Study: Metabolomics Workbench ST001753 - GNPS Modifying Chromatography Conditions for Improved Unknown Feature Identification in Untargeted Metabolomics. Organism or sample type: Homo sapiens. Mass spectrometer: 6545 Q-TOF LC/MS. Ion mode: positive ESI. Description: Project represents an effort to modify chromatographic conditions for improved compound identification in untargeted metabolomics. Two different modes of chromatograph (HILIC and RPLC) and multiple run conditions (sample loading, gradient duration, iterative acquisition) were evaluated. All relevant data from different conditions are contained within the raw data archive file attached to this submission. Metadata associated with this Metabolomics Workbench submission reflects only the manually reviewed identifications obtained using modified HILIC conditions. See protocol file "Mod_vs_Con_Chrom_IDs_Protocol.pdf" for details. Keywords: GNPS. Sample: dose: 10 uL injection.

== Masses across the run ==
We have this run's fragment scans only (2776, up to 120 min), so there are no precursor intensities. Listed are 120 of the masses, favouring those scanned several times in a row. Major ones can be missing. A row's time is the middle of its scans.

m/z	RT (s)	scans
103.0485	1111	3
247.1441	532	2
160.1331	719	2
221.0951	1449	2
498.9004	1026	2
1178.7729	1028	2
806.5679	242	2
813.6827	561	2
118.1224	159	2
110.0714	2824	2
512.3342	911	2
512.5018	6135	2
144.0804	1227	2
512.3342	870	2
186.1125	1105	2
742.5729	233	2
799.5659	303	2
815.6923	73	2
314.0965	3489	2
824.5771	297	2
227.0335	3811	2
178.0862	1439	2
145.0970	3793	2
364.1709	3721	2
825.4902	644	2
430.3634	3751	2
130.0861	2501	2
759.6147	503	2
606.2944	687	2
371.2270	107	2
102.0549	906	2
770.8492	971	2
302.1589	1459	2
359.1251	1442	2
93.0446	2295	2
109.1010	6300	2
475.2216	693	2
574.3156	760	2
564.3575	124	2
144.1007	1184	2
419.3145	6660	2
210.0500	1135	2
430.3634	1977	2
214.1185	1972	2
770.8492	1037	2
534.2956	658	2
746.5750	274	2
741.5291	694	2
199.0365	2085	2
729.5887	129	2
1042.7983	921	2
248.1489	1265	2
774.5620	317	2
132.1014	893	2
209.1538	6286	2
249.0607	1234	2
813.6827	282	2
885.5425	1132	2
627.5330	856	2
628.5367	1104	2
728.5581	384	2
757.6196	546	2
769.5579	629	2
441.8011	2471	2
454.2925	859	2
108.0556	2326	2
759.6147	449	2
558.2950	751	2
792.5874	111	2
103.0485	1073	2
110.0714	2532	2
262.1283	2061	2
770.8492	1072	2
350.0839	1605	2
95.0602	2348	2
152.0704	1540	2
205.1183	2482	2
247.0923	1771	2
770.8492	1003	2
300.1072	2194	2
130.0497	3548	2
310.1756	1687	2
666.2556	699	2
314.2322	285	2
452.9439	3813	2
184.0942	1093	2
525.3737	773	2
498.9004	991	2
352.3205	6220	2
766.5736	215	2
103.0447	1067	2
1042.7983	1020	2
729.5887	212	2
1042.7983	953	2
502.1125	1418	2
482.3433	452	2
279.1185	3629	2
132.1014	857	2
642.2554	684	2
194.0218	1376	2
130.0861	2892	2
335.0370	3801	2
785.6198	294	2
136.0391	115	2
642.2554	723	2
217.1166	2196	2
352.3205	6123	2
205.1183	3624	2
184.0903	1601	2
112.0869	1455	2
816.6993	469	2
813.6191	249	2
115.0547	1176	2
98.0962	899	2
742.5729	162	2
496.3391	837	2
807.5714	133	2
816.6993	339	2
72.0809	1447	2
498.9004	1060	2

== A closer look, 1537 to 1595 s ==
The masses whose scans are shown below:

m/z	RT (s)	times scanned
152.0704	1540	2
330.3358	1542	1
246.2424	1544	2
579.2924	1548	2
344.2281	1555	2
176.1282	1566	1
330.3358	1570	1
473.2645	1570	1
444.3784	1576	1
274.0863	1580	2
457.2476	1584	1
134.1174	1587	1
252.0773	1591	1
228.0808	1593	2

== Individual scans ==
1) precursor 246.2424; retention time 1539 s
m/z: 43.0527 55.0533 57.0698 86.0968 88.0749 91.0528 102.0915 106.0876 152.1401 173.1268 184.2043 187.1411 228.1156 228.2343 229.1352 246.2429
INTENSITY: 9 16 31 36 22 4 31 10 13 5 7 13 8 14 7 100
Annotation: Composition C14H32NO2+; not identified further.
Peak assignments: 55.0533 = C4H7+; 57.0698 = C4H9+; 86.0968 = C5H12N+; 88.0749 = C4H10NO+; 102.0915 = C5H12NO+; 246.2429 = precursor

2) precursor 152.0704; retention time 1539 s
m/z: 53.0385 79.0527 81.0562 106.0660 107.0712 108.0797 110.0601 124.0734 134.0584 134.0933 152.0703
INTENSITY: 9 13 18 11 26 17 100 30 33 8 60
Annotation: Ion C8H10NO2+, likely [M+H]+ of C8H9NO2; structure open. This scan alone may not settle the call.
Structure candidates for C8H9NO2 [M+H]+, most likely first: Acetaminophen, CC(=O)Nc1ccc(O)cc1 (0.33); 2-Acetamidophenol, CC(=O)Nc1ccccc1O (0.06); something else (0.61)
Peak assignments: 53.0385 = C4H5+ (C4H5NO2 lost); 108.0797 = C7H10N+ (CO2 lost); 110.0601 = C6H8NO+ (C2H2O lost); 152.0703 = precursor

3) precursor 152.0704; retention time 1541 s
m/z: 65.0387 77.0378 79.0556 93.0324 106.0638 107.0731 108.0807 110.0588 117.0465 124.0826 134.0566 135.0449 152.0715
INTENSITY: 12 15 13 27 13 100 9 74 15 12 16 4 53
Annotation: Composition C8H10NO2+; not identified further. This scan alone may not settle the call.
Structure candidates, most likely first: 2-(6-methyl-3-pyridinyl)acetic acid, Cc1ccc(CC(=O)O)cn1 as [M+H]+ (0.11); 1,6-dimethylpyridin-1-ium-2-carboxylic acid, Cc1cccc(C(=O)O)[n+]1C as [M]+ (0.04); 2-(1-methylpyridin-1-ium-4-yl)acetic acid, C[n+]1ccc(CC(=O)O)cc1 as [M]+ (0.04); 2-(3-methylpyridin-1-ium-1-yl)acetic acid, Cc1ccc[n+](CC(=O)O)c1 as [M]+ (0.03); something else (0.78)
Peak assignments: 65.0387 = C5H5+ (C3H5NO2 lost); 77.0378 = C6H5+ (C2H5NO2 lost); 93.0324 = C6H5O+ (C2H5NO lost); 107.0731 = C7H9N+•; 108.0807 = C7H10N+ (CO2 lost); 152.0715 = precursor

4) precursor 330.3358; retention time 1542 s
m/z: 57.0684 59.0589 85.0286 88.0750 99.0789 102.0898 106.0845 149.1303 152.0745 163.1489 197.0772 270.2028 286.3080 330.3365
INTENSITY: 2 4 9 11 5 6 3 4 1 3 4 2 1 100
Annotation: Composition C20H44NO2+; not identified further.

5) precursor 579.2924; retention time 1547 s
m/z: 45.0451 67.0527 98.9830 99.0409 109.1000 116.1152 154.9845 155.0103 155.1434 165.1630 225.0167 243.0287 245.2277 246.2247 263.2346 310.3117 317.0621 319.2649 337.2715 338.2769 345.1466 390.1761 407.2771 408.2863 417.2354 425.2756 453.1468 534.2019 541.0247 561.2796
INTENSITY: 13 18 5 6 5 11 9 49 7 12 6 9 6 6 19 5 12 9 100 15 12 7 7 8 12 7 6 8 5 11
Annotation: Tentative composition C27H48O11P+.

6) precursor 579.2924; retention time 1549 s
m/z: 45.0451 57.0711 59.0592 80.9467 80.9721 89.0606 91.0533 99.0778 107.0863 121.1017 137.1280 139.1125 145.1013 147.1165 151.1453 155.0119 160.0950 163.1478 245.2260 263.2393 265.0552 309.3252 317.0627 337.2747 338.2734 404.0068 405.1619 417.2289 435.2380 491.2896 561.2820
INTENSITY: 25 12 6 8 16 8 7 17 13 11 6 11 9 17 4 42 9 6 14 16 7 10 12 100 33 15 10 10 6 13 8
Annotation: A weak lead: LPI 18:2, C27H49O12P, [M+H-H2O]+.
Peak assignments: 91.0533 = C7H7+; 107.0863 = C8H11+; 121.1017 = C9H13+; 139.1125 = C9H15O+; 145.1013 = C11H13+; 147.1165 = C11H15+; 163.1478 = C12H19+; 245.2260 = C18H29+; 317.0627 = C9H18O10P+; 337.2747 = C21H37O3+; 435.2380 = C24H35O7+; 561.2820 = C27H46O10P+ (H2O lost)

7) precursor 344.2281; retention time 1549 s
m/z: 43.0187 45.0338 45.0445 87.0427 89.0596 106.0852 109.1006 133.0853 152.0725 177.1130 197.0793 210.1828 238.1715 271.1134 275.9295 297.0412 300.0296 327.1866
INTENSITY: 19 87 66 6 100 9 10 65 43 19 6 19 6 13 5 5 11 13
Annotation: Likely heptaethylene glycol, OCCOCCOCCOCCOCCOCCOCCO (C14H30O8, [M+NH4]+). Class: Organooxygen compounds. This scan alone may not settle the call.
Structure candidates for C14H30O8 [M+NH4]+, most likely first: heptaethylene glycol, OCCOCCOCCOCCOCCOCCOCCO (0.83); something else (0.17)
Peak assignments: 43.0187 = C2H3O+; 45.0338 = C2H5O+; 89.0596 = C4H9O2+ (*CCOCCO); 109.1006 = C8H13+; 133.0853 = C6H13O3+ (*CCOCCOCCO)

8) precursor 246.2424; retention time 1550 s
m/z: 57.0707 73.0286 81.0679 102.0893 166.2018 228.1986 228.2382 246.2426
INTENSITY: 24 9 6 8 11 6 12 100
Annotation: Composition C14H32NO2+; not identified further. This scan alone may not settle the call.

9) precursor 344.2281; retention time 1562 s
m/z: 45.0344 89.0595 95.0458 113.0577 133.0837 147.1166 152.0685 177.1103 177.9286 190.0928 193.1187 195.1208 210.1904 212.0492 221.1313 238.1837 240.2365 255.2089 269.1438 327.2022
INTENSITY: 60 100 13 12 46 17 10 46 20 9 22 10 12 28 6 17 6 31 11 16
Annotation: Composition C14H34NO8+; not identified further. This scan alone may not settle the call.

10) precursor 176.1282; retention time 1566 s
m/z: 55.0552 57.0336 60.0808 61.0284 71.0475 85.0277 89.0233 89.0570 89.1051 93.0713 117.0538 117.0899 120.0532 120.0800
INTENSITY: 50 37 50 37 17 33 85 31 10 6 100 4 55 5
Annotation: Composition C8H18NO3+; not identified further.
Structure candidates for C8H18NO3 [M]+, most likely first: (3-carboxy-3-methoxypropyl)-trimethylazanium, COC(CC[N+](C)(C)C)C(=O)O (0.14); COC(=O)C(O)CC[N+](C)(C)C (in silico) (0.06); something else (0.80)
Peak assignments: 57.0336 = C3H5O+; 60.0808 = C3H10N+; 61.0284 = C2H5O2+; 85.0277 = C4H5O2+; 89.0233 = C3H5O3+ (C5H13N lost); 117.0538 = C5H9O3+ (C3H9N lost); 117.0899 = C6H13O2+ (C2H5NO lost)

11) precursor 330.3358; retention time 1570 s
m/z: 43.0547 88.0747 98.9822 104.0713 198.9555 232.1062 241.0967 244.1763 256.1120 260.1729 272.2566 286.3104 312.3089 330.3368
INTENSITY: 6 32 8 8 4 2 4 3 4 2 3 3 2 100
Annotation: Tentative composition C20H44NO2+.
Structure candidates for C20H40O2 [M+NH4]+, most likely first: eicosanoate, CCCCCCCCCCCCCCCCCCCC(=O)O (0.28); something else (0.72)
Peak assignments: 43.0547 = C3H7+; 88.0747 = C4H10NO+; 104.0713 = C4H10NO2+; 286.3104 = C18H40NO+ (C2H4O lost); 330.3368 = precursor

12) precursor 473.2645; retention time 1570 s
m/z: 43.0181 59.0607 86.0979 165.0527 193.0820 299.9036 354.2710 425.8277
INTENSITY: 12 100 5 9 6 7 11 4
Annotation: Small ions: 59.0607 C2H7N2+, 43.0181 C2H3O+.

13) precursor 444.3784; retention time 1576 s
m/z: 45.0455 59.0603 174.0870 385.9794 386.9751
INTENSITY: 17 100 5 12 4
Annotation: Tentative formulas, best first: C24H50N3O4+ 0.12. Small ions: 59.0603 C2H7N2+.

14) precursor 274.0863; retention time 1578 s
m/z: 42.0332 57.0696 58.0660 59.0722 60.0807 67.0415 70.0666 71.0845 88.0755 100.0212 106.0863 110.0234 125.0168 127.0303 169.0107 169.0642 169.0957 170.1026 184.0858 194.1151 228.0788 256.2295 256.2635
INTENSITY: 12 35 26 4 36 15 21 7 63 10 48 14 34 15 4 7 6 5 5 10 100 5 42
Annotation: Small ions: 110.0234 C5H4NO2+, 106.0863 C4H12NO2+, 88.0755 C4H10NO+, 60.0807 C3H10N+, 57.0696 C4H9+, 42.0332 C2H4N+.

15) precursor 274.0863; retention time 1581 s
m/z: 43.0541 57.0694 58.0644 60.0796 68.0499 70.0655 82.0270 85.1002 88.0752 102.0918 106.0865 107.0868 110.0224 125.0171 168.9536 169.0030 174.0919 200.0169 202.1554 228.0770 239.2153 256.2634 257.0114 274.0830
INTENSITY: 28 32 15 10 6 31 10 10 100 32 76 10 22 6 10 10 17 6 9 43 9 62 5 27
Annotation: Small ions: 106.0865 C4H12NO2+, 102.0918 C5H12NO+, 88.0752 C4H10NO+, 70.0655 C4H8N+, 68.0499 C4H6N+, 58.0644 C3H8N+, 57.0694 C4H9+, 43.0541 C3H7+. Possible markers: 70.0655 (proline immonium).

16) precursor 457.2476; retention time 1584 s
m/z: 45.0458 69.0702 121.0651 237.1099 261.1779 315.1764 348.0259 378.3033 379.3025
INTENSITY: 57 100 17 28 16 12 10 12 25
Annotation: Small ions: 121.0651 C8H9O+, 69.0702 C5H9+.

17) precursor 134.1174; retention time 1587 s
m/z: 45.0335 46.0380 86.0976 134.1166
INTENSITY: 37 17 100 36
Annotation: Composition C6H16NO2+; not identified further.

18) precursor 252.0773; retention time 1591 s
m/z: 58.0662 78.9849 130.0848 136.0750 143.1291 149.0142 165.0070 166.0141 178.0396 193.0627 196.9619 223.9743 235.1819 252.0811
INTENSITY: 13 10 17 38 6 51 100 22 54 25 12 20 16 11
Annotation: Composition C9H15N3NaO2S+; not identified further. This ion alone may not settle the call.

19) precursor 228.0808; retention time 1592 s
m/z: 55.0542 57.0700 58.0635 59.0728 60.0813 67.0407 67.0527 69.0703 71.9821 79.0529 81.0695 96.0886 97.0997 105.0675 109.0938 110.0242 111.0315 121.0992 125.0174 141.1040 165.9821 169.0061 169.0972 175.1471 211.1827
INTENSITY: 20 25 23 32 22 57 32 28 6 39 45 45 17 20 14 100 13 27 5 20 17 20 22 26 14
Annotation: Small ions: 169.0972 C8H13N2O2+, 81.0695 C6H9+, 69.0703 C5H9+, 60.0813 C3H10N+, 57.0700 C4H9+, 55.0542 C4H7+.

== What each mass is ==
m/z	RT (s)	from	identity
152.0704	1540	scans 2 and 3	probably C8H9NO2 [M+H]+
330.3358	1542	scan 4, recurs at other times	probably C20H44NO2+ (perhaps background, or a peak's tail)
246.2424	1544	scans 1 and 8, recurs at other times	C14H32NO2+ (perhaps background, or a peak's tail)
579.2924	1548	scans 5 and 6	tentatively LPI 18:2, C27H49O12P [M+H-H2O]+
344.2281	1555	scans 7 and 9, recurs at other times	likely heptaethylene glycol, C14H30O8 [M+NH4]+, usually a lab contaminant (perhaps background, or a peak's tail)
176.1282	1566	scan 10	C8H18NO3+
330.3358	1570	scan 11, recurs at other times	tentatively C20H44NO2+ (perhaps background, or a peak's tail)
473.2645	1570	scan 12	no label
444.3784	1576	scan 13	no label
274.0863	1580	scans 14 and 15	no label
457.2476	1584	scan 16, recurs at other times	no label (perhaps background, or a peak's tail)
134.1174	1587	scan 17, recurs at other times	probably C6H16NO2+ (perhaps background, or a peak's tail)
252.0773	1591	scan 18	probably C9H15N3NaO2S+
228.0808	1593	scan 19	no label